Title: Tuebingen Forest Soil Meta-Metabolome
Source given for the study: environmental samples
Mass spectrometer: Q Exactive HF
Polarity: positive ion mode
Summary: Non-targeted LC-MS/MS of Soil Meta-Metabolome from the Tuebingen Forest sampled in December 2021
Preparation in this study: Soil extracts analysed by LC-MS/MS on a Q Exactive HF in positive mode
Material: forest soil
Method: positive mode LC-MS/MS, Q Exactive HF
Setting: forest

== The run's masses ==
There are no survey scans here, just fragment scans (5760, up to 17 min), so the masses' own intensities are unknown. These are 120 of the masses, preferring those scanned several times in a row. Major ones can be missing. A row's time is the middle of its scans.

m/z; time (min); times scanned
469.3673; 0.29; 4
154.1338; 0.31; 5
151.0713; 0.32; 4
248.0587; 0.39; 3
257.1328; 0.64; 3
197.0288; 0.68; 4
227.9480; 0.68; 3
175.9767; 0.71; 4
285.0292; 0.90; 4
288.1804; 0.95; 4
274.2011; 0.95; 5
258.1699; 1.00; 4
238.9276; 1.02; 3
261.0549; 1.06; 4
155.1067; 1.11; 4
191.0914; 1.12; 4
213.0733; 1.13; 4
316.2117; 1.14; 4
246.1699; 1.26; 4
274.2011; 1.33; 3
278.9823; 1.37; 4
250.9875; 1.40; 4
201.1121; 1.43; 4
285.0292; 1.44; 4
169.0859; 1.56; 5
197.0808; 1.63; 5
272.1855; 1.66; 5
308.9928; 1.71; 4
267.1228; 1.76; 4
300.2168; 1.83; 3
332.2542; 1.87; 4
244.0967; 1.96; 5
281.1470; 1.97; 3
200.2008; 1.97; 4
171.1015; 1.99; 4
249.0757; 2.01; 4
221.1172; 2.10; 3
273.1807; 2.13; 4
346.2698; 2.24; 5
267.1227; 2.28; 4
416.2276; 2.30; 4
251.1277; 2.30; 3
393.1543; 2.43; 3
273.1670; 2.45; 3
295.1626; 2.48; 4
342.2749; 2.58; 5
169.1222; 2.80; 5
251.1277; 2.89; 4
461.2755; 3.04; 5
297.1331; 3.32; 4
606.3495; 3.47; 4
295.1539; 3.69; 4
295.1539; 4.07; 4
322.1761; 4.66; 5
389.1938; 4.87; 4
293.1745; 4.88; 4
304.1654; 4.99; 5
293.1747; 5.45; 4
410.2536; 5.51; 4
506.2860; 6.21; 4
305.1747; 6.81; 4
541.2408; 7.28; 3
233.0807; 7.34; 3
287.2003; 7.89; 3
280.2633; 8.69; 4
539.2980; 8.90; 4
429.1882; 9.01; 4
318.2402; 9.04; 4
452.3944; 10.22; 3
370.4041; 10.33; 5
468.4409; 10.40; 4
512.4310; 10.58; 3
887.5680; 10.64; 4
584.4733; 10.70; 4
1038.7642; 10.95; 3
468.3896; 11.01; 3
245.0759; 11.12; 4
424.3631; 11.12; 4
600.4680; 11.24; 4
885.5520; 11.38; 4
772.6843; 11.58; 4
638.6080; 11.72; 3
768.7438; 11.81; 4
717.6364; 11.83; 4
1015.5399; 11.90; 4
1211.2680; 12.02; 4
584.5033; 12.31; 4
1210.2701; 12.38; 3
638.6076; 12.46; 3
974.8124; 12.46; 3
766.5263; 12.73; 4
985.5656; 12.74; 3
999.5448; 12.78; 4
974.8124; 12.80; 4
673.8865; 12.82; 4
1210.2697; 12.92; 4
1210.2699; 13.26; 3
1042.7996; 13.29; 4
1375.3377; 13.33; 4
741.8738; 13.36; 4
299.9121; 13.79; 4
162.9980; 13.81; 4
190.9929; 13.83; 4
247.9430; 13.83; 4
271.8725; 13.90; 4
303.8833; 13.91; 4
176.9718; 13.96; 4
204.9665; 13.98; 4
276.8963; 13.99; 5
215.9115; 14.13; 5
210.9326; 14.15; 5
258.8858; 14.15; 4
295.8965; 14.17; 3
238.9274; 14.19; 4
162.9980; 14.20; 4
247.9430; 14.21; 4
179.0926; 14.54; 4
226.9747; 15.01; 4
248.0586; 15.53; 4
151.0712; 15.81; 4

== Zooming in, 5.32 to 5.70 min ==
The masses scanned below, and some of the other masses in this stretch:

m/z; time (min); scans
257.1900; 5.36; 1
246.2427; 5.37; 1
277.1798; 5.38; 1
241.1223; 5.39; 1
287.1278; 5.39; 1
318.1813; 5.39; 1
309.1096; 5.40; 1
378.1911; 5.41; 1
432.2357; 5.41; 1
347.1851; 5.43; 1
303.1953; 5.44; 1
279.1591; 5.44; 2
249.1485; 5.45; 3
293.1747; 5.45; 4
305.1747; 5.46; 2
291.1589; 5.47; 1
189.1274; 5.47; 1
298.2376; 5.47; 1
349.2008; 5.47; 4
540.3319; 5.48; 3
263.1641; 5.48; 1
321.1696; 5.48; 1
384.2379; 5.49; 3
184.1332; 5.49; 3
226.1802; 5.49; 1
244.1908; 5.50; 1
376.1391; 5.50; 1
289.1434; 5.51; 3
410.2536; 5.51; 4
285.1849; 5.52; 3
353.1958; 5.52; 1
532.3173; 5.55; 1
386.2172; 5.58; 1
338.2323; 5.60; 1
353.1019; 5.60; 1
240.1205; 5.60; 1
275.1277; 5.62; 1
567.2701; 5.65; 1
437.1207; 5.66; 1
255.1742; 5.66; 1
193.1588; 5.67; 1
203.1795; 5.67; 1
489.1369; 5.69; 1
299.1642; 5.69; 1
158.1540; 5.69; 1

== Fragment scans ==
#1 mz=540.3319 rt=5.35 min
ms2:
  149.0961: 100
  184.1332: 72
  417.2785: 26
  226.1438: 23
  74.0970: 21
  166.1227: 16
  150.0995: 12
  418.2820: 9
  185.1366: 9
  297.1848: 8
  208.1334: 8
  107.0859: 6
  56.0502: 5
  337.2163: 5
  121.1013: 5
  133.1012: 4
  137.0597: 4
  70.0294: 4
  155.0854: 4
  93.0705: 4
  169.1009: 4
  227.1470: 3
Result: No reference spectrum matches. Ranked ion formulas (unconfirmed): C32H46NO6+ 0.83. Assuming C32H46NO6+: fragments: 417.2785 C29H37O2+, 337.2163 C23H29O2+, 297.1848 C20H25O2+, 226.1438 C12H20NO3+, 208.1334 C12H18NO2+, 184.1332 C10H18NO2+, 166.1227 C10H16NO+, 137.0597 C8H9O2+, 107.0859 C8H11+, 74.0970 C4H12N+, 70.0294 C3H4NO+, 56.0502 C3H6N+.

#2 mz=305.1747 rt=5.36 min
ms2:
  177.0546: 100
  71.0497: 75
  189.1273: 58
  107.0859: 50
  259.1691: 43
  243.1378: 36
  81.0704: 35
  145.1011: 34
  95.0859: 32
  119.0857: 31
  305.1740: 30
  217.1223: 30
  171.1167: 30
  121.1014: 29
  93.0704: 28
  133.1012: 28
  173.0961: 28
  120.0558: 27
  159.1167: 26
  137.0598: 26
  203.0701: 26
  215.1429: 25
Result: The ion is C18H25O4+.
Assigned peaks: 71.0497 C4H7O+; 81.0704 C6H9+; 93.0704 C7H9+; 95.0859 C7H11+; 107.0859 C8H11+ loss of C10H14O4; 119.0857 C9H11+ loss of C9H14O4; 137.0598 C8H9O2+ loss of C10H16O2; 171.1167 C13H15+ loss of C5H10O4; 173.0961 C12H13O+ loss of C6H12O3; 177.0546 C10H9O3+ loss of C8H16O; 189.1273 C13H17O+ loss of C5H8O3; 203.0701 C12H11O3+ loss of C6H14O; 215.1429 C15H19O+ loss of C3H6O3; 217.1223 C14H17O2+ loss of C4H8O2; 243.1378 C16H19O2+ loss of C2H6O2; 259.1691 C17H23O2+ loss of CH2O2; 305.1740 C18H25O4+ precursor

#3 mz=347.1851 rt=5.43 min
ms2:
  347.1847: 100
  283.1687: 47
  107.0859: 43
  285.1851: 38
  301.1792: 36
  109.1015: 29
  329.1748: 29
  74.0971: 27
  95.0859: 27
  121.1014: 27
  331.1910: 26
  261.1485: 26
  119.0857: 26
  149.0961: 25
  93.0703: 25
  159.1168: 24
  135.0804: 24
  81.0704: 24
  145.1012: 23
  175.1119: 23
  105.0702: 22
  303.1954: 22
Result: The ion is C20H27O5+.
Assigned peaks: 81.0704 C6H9+; 93.0703 C7H9+; 95.0859 C7H11+; 105.0702 C8H9+; 107.0859 C8H11+; 109.1015 C8H13+; 119.0857 C9H11+; 175.1119 C12H15O+ loss of C8H12O4; 261.1485 C16H21O3+ loss of C4H6O2; 285.1851 C19H25O2+ loss of CH2O3; 303.1954 C19H27O3+ loss of CO2; 329.1748 C20H25O4+ loss of H2O; 347.1847 C20H27O5+ precursor

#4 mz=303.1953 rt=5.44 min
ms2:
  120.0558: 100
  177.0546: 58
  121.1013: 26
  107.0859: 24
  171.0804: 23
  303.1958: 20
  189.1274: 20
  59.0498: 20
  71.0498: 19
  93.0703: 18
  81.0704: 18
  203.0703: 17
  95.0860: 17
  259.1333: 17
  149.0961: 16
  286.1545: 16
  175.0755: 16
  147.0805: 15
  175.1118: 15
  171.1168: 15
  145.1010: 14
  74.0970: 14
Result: The ion is C19H27O3+.
Assigned peaks: 59.0498 C3H7O+; 71.0498 C4H7O+; 81.0704 C6H9+; 93.0703 C7H9+; 95.0860 C7H11+; 107.0859 C8H11+ loss of C11H16O3; 171.0804 C12H11O+ loss of C7H16O2; 171.1168 C13H15+ loss of C6H12O3; 175.0755 C11H11O2+ loss of C8H16O; 175.1118 C12H15O+ loss of C7H12O2; 177.0546 C10H9O3+ loss of C9H18; 189.1274 C13H17O+ loss of C6H10O2; 203.0703 C12H11O3+ loss of C7H16; 259.1333 C16H19O3+ loss of C3H8; 303.1958 C19H27O3+ precursor

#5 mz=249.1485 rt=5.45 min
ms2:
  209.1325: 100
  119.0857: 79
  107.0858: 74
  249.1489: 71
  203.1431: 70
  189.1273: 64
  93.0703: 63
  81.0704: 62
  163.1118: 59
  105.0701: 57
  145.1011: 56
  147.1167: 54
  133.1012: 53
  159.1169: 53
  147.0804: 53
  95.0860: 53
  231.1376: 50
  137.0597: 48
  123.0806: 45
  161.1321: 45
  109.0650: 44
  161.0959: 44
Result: Ion C15H21O3+, likely [M+H]+ of C15H20O3; structure open.
Assigned peaks: 81.0704 C6H9+ loss of C9H12O3; 93.0703 C7H9+ loss of C8H12O3; 95.0860 C7H11+ loss of C8H10O3; 105.0701 C8H9+ loss of C7H12O3; 107.0858 C8H11+ loss of C7H10O3; 109.0650 C7H9O+ loss of C8H12O2; 119.0857 C9H11+ loss of C6H10O3; 137.0597 C8H9O2+ loss of C7H12O; 147.1167 C11H15+ loss of C4H6O3; 161.0959 C11H13O+ loss of C4H8O2; 161.1321 C12H17+ loss of C3H4O3; 163.1118 C11H15O+ loss of C4H6O2; 189.1273 C13H17O+ loss of C2H4O2; 203.1431 C14H19O+ loss of CH2O2; 231.1376 C15H19O2+ loss of H2O; 249.1489 C15H21O3+ precursor
Possible structures for C15H20O3 [M+H]+ (probability): Eremofortin B, C=C(C)C1CC2(C)C(=CC1=O)C1OC1C(O)C2C (32%); other (68%)

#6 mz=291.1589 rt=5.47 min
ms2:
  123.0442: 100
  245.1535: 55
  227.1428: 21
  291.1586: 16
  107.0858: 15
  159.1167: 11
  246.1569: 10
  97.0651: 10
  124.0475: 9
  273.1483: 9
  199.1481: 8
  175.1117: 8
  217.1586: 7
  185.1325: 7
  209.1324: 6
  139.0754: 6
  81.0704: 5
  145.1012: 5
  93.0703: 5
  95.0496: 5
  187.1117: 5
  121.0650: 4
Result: The ion is C17H23O4+.
Assigned peaks: 81.0704 C6H9+; 93.0703 C7H9+ loss of C10H14O4; 95.0496 C6H7O+ loss of C11H16O3; 97.0651 C6H9O+ loss of C11H14O3; 107.0858 C8H11+ loss of C9H12O4; 121.0650 C8H9O+ loss of C9H14O3; 123.0442 C7H7O2+ loss of C10H16O2; 139.0754 C8H11O2+ loss of C9H12O2; 175.1117 C12H15O+ loss of C5H8O3; 185.1325 C14H17+ loss of C3H6O4; 187.1117 C13H15O+ loss of C4H8O3; 199.1481 C15H19+ loss of C2H4O4; 209.1324 C16H17+; 217.1586 C15H21O+ loss of C2H2O3; 227.1428 C16H19O+ loss of CH2O2 + H2O; 245.1535 C16H21O2+ loss of CH2O2; 273.1483 C17H21O3+ loss of H2O; 291.1586 C17H23O4+ precursor

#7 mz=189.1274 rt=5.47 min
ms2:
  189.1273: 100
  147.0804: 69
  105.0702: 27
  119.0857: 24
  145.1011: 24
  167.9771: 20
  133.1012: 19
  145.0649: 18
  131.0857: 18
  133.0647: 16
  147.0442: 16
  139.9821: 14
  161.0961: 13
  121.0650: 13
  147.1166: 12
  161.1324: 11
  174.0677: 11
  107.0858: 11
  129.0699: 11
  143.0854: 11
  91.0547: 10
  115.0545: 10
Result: The ion is C13H17O+.
Assigned peaks: 91.0547 C7H7+ loss of C6H10O; 105.0702 C8H9+ loss of C5H8O; 107.0858 C8H11+ loss of C5H6O; 115.0545 C9H7+ loss of C4H10O; 119.0857 C9H11+ loss of C4H6O; 121.0650 C8H9O+ loss of C5H8; 129.0699 C10H9+ loss of C3H8O; 133.0647 C9H9O+ loss of C4H8; 143.0854 C11H11+ loss of C2H6O; 145.0649 C10H9O+ loss of C3H8; 147.1166 C11H15+ loss of C2H2O; 161.0961 C11H13O+ loss of C2H4; 161.1324 C12H17+ loss of CO; 189.1273 C13H17O+ precursor

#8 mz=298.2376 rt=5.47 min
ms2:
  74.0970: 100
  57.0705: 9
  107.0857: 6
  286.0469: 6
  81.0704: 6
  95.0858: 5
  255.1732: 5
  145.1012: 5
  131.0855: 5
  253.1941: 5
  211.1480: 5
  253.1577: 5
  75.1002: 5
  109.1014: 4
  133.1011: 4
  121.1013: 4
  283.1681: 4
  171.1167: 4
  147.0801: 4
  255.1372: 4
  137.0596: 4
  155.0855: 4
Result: The ion is C17H32NO3+.
Assigned peaks: 57.0705 C4H9+; 81.0704 C6H9+; 95.0858 C7H11+; 107.0857 C8H11+ loss of C9H21NO3; 109.1014 C8H13+ loss of C9H19NO3

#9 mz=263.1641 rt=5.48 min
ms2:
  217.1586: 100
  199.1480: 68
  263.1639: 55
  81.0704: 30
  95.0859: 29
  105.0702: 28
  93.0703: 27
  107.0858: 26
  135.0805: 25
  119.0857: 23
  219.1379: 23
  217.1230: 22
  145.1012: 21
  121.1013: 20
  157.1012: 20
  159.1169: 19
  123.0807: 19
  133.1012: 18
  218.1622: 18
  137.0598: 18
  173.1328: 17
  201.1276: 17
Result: Ion C16H23O3+, likely [M+H]+ of C16H22O3; structure open.
Assigned peaks: 81.0704 C6H9+ loss of C10H14O3; 93.0703 C7H9+ loss of C9H14O3; 95.0859 C7H11+ loss of C9H12O3; 105.0702 C8H9+ loss of C8H14O3; 107.0858 C8H11+ loss of C8H12O3; 119.0857 C9H11+ loss of C7H12O3; 137.0598 C8H9O2+ loss of C8H14O; 157.1012 C12H13+ loss of C4H10O3; 173.1328 C13H17+ loss of C3H6O3; 199.1480 C15H19+ loss of CH2O2 + H2O; 201.1276 C14H17O+ loss of C2H6O2; 217.1230 C14H17O2+ loss of C2H6O; 217.1586 C15H21O+ loss of CH2O2; 219.1379 C14H19O2+ loss of C2H4O; 263.1639 C16H23O3+ precursor

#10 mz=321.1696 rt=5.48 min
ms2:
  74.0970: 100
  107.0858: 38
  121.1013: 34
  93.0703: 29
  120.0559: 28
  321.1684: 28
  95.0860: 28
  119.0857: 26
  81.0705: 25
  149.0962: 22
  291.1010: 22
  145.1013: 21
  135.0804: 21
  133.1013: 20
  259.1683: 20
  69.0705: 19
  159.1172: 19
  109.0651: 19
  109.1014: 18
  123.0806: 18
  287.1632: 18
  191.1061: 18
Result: Ion formula probably C18H25O5+. This scan alone may not settle the call.
Assigned peaks: 69.0705 C5H9+; 81.0705 C6H9+; 93.0703 C7H9+; 95.0860 C7H11+; 107.0858 C8H11+; 109.0651 C7H9O+; 109.1014 C8H13+; 119.0857 C9H11+; 191.1061 C12H15O2+ loss of C6H10O3; 321.1684 C18H25O5+ precursor

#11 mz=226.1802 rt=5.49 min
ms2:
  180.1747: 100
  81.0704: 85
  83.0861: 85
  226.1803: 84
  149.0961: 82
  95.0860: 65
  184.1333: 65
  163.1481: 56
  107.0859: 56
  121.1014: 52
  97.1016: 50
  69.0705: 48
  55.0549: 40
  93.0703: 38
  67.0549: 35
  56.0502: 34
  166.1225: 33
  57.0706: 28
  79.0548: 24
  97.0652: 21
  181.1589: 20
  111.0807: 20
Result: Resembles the [M+H-H2O]+ spectrum of FA 13:1;O2 (m/z 227.1642); the precursor differs by +HN -O. (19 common, 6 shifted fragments) Ion formula C13H24NO2+. The formula is firmer than the structure.
Assigned peaks: 55.0549 C4H7+ loss of C9H17NO2; 56.0502 C3H6N+ loss of C10H18O2; 57.0706 C4H9+ loss of C9H15NO2; 67.0549 C5H7+ loss of C8H17NO2; 69.0705 C5H9+ loss of C8H15NO2; 79.0548 C6H7+ loss of C7H17NO2; 81.0704 C6H9+ loss of C7H15NO2; 83.0861 C6H11+ loss of C7H13NO2; 93.0703 C7H9+ loss of C6H15NO2; 95.0860 C7H11+ loss of C6H13NO2; 97.0652 C6H9O+ loss of C7H15NO; 97.1016 C7H13+ loss of C6H11NO2; 107.0859 C8H11+ loss of C5H13NO2; 111.0807 C7H11O+ loss of C6H13NO; 163.1481 C12H19+ loss of CH5NO2; 180.1747 C12H22N+ loss of CH2O2; 181.1589 C12H21O+ loss of CH3NO; 226.1803 C13H24NO2+ precursor

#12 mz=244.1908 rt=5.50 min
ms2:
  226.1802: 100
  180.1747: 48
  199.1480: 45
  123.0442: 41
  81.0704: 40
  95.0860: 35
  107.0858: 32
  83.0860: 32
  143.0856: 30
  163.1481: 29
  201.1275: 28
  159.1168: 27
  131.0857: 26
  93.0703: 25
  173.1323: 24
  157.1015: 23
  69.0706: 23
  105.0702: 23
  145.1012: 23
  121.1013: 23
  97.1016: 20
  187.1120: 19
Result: Ion formula probably C13H26NO3+.
Assigned peaks: 69.0706 C5H9+ loss of C8H17NO3; 81.0704 C6H9+ loss of C7H17NO3; 83.0860 C6H11+ loss of C7H15NO3; 93.0703 C7H9+; 95.0860 C7H11+ loss of C6H15NO3; 97.1016 C7H13+ loss of C6H13NO3; 105.0702 C8H9+; 107.0858 C8H11+; 123.0442 C7H7O2+; 163.1481 C12H19+; 173.1323 C13H17+; 180.1747 C12H22N+ loss of CH2O2 + H2O; 226.1802 C13H24NO2+ loss of H2O

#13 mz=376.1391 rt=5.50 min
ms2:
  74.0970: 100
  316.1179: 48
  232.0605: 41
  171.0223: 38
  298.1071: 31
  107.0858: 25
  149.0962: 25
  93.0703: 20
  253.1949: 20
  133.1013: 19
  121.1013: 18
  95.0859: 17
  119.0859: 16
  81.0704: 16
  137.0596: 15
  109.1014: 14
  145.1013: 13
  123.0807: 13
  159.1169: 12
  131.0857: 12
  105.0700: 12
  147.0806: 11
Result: Ion formula probably C19H22NO7+.
Assigned peaks: 74.0970 C4H12N+; 81.0704 C6H9+; 93.0703 C7H9+; 95.0859 C7H11+; 105.0700 C8H9+; 107.0858 C8H11+; 109.1014 C8H13+; 119.0859 C9H11+; 137.0596 C8H9O2+; 232.0605 C12H10NO4+ loss of C7H12O3; 298.1071 C17H16NO4+ loss of C2H6O3; 316.1179 C17H18NO5+ loss of C2H4O2

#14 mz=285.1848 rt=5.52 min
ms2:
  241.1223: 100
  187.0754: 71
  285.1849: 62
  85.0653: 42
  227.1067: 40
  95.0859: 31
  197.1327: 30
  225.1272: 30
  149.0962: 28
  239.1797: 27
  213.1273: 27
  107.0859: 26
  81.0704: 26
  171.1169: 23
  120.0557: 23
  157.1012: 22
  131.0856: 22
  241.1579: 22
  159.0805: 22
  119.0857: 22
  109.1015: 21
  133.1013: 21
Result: The ion is C19H25O2+.
Assigned peaks: 81.0704 C6H9+; 85.0653 C5H9O+; 95.0859 C7H11+ loss of C12H14O2; 107.0859 C8H11+ loss of C11H14O2; 109.1015 C8H13+ loss of C11H12O2; 119.0857 C9H11+ loss of C10H14O2; 157.1012 C12H13+ loss of C7H12O2; 159.0805 C11H11O+ loss of C8H14O; 171.1169 C13H15+ loss of C6H10O2; 187.0754 C12H11O2+ loss of C7H14; 197.1327 C15H17+ loss of C4H8O2; 213.1273 C15H17O+ loss of C4H8O; 225.1272 C16H17O+ loss of C3H8O; 227.1067 C15H15O2+ loss of C4H10; 239.1797 C18H23+ loss of CH2O2; 241.1223 C16H17O2+ loss of C3H8; 285.1849 C19H25O2+ precursor

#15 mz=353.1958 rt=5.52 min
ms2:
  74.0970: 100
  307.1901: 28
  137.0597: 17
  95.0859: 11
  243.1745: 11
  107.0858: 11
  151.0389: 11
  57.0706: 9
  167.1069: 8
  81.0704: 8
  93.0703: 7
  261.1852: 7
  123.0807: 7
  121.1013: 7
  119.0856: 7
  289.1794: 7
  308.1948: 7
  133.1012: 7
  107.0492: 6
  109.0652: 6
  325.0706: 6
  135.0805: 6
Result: Ion C19H29O6+, likely [M+H]+ of C19H28O6; structure open. Some main peaks are unassigned, so the spectrum may be mixed.

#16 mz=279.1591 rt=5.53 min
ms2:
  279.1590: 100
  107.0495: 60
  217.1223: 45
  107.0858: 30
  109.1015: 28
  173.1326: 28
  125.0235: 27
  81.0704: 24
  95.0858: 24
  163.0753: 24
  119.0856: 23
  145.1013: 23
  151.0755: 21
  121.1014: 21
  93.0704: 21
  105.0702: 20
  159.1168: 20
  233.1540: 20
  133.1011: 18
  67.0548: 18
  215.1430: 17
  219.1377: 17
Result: Ion C16H23O4+, likely [M+H]+ of C16H22O4; structure open.
Assigned peaks: 67.0548 C5H7+; 81.0704 C6H9+ loss of C10H14O4; 93.0704 C7H9+ loss of C9H14O4; 95.0858 C7H11+ loss of C9H12O4; 105.0702 C8H9+ loss of C8H14O4; 107.0495 C7H7O+ loss of C9H16O3; 107.0858 C8H11+ loss of C8H12O4; 109.1015 C8H13+ loss of C8H10O4; 119.0856 C9H11+ loss of C7H12O4; 125.0235 C6H5O3+ loss of C10H18O; 151.0755 C9H11O2+ loss of C7H12O2; 163.0753 C10H11O2+ loss of C6H12O2; 173.1326 C13H17+ loss of C3H6O4; 215.1430 C15H19O+ loss of CH2O2 + H2O; 217.1223 C14H17O2+ loss of C2H6O2; 219.1377 C14H19O2+ loss of C2H4O2; 233.1540 C15H21O2+ loss of CH2O2; 279.1590 C16H23O4+ precursor

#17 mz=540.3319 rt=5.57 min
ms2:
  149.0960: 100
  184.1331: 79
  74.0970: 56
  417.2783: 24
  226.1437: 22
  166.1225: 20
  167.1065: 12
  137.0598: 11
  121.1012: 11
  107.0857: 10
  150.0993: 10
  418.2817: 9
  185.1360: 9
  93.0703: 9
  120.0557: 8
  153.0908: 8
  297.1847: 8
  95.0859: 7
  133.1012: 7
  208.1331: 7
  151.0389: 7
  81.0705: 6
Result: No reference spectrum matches. Formula: undetermined. Low-mass fragments fit 151.0389 C8H7O3+, 120.0557 C6H6N3+, 107.0857 C8H11+, 95.0859 C7H11+, 93.0703 C7H9+, 81.0705 C6H9+, 74.0970 C4H12N+.

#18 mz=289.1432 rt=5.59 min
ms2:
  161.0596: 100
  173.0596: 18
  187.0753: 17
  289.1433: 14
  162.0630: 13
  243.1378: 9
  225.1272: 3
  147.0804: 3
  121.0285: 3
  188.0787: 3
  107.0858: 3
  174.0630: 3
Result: The ion is C17H21O4+. Class: Prenol lipids.
Assigned peaks: 161.0596 C10H9O2+ loss of C7H12O2; 173.0596 C11H9O2+ loss of C6H12O2; 187.0753 C12H11O2+ loss of C5H10O2; 243.1378 C16H19O2+ loss of CH2O2; 289.1433 C17H21O4+ precursor

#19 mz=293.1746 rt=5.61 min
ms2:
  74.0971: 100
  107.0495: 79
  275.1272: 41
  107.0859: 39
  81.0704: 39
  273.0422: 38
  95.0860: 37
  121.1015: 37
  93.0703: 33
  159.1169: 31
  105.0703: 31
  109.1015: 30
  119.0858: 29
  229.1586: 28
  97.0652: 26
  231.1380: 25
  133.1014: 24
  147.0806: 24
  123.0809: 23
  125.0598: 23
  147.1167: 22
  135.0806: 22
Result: Ion C17H25O4+, likely [M+H]+ of C17H24O4; structure open.
Assigned peaks: 81.0704 C6H9+; 93.0703 C7H9+; 95.0860 C7H11+ loss of C10H14O4; 97.0652 C6H9O+ loss of C11H16O3; 105.0703 C8H9+ loss of C9H16O4; 107.0495 C7H7O+ loss of C10H18O3; 107.0859 C8H11+ loss of C9H14O4; 109.1015 C8H13+ loss of C9H12O4; 119.0858 C9H11+ loss of C8H14O4; 125.0598 C7H9O2+ loss of C10H16O2; 147.1167 C11H15+ loss of C6H10O4; 229.1586 C16H21O+ loss of CH2O2 + H2O; 231.1380 C15H19O2+ loss of C2H6O2

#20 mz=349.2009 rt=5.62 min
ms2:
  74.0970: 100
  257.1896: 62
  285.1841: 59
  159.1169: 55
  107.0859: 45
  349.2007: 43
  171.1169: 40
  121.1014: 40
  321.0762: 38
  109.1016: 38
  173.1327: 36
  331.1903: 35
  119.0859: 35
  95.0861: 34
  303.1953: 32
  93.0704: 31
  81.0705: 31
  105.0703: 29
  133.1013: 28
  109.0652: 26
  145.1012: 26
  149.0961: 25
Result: Ion C20H29O5+, likely [M+H]+ of C20H28O5; structure open.
Assigned peaks: 81.0705 C6H9+; 93.0704 C7H9+; 95.0861 C7H11+; 105.0703 C8H9+; 107.0859 C8H11+; 109.0652 C7H9O+; 109.1016 C8H13+; 119.0859 C9H11+; 171.1169 C13H15+ loss of C7H14O5; 173.1327 C13H17+ loss of C7H12O5; 303.1953 C19H27O3+ loss of CH2O2; 331.1903 C20H27O4+ loss of H2O; 349.2007 C20H29O5+ precursor

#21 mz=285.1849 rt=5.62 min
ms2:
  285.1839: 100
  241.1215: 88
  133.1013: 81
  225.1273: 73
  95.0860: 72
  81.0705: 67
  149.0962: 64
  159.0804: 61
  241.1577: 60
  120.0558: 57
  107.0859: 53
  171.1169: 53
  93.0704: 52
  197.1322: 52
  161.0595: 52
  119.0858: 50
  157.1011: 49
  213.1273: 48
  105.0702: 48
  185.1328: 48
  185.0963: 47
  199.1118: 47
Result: The ion is C19H25O2+.
Assigned peaks: 81.0705 C6H9+; 93.0704 C7H9+ loss of C12H16O2; 95.0860 C7H11+ loss of C12H14O2; 105.0702 C8H9+ loss of C11H16O2; 107.0859 C8H11+ loss of C11H14O2; 119.0858 C9H11+ loss of C10H14O2; 157.1011 C12H13+ loss of C7H12O2; 159.0804 C11H11O+ loss of C8H14O; 161.0595 C10H9O2+ loss of C9H16; 171.1169 C13H15+ loss of C6H10O2; 185.0963 C13H13O+ loss of C6H12O; 185.1328 C14H17+ loss of C5H8O2; 197.1322 C15H17+ loss of C4H8O2; 199.1118 C14H15O+ loss of C5H10O; 213.1273 C15H17O+ loss of C4H8O; 225.1273 C16H17O+ loss of C3H8O; 285.1839 C19H25O2+ precursor

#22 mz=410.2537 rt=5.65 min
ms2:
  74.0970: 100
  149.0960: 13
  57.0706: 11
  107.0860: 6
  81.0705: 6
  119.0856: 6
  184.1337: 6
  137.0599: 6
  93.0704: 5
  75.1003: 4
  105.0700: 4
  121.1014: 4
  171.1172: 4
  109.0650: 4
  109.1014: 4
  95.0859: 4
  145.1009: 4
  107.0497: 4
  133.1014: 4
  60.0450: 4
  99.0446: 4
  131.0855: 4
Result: The ion is C22H36NO6+.
Assigned peaks: 57.0706 C4H9+; 81.0705 C6H9+; 93.0704 C7H9+; 95.0859 C7H11+; 105.0700 C8H9+; 107.0860 C8H11+; 109.0650 C7H9O+; 109.1014 C8H13+; 119.0856 C9H11+; 137.0599 C8H9O2+; 171.1172 C13H15+; 184.1337 C10H18NO2+

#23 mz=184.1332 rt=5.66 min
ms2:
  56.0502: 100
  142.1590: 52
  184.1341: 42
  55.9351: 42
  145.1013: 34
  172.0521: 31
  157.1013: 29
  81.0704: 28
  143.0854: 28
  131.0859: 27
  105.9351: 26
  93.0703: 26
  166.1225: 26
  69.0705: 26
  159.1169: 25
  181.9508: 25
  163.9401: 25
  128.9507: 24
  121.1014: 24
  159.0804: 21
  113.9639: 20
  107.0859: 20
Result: The ion is C10H18NO2+. Some main peaks are unassigned, so the spectrum may be mixed.

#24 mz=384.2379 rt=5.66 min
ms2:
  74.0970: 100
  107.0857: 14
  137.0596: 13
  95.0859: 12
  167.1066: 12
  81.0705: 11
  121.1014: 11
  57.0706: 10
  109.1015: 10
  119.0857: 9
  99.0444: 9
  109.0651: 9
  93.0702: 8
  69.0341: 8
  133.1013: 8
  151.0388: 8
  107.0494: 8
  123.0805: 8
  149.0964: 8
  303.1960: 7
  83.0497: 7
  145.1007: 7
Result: The ion is C20H34NO6+.
Assigned peaks: 57.0706 C4H9+; 69.0341 C4H5O+; 81.0705 C6H9+; 83.0497 C5H7O+; 93.0702 C7H9+; 95.0859 C7H11+; 99.0444 C5H7O2+; 107.0494 C7H7O+; 107.0857 C8H11+; 109.0651 C7H9O+; 109.1015 C8H13+; 119.0857 C9H11+; 137.0596 C8H9O2+; 151.0388 C8H7O3+; 167.1066 C10H15O2+; 303.1960 C19H27O3+

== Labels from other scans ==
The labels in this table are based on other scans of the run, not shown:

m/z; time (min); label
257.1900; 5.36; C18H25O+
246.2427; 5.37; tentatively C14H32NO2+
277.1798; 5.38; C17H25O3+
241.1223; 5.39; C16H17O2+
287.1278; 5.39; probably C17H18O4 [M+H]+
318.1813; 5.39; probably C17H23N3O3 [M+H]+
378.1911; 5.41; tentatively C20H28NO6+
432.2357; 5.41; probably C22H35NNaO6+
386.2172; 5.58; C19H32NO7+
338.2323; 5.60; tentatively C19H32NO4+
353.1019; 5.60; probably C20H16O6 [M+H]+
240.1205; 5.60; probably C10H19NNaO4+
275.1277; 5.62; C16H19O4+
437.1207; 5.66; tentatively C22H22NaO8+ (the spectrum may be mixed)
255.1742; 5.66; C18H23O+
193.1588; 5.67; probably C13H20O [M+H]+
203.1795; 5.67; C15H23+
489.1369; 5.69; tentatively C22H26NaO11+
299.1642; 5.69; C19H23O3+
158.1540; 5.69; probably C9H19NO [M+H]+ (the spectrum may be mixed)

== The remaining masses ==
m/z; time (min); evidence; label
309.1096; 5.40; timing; probably [M+Na]+ of the molecule that gives 287.1278 (C17H18O4)
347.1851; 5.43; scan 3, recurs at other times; C20H27O5+ (perhaps background, or a peak's tail)
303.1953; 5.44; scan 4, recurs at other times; C19H27O3+ (perhaps background, or a peak's tail)
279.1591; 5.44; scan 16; probably C16H22O4 [M+H]+
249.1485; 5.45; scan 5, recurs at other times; probably C15H20O3 [M+H]+ (perhaps background, or a peak's tail)
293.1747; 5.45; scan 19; probably C17H24O4 [M+H]+
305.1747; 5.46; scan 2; C18H25O4+
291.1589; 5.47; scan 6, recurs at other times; C17H23O4+ (perhaps background, or a peak's tail)
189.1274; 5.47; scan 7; C13H17O+
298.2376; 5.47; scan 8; C17H32NO3+
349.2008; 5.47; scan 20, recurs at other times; probably C20H28O5 [M+H]+ (perhaps background, or a peak's tail)
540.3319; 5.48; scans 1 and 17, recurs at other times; not assigned (perhaps background, or a peak's tail)
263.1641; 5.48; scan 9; probably C16H22O3 [M+H]+
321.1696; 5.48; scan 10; tentatively C18H25O5+
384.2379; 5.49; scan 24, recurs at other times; C20H34NO6+ (perhaps background, or a peak's tail)
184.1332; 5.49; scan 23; probably C10H18NO2+ (the spectrum may be mixed)
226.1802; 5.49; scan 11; C13H24NO2+
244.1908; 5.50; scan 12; tentatively C13H26NO3+
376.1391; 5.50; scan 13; tentatively C19H22NO7+
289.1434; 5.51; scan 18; C17H21O4+
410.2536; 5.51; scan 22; C22H36NO6+
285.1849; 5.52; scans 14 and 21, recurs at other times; C19H25O2+ (perhaps background, or a peak's tail)
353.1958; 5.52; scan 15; probably C19H28O6 [M+H]+ (the spectrum may be mixed)
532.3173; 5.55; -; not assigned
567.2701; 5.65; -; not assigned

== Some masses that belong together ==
- At 5.39 min, 2 masses probably come from one molecule, C17H18O4: 287.1278 [M+H]+ and 309.1096 [M+Na]+.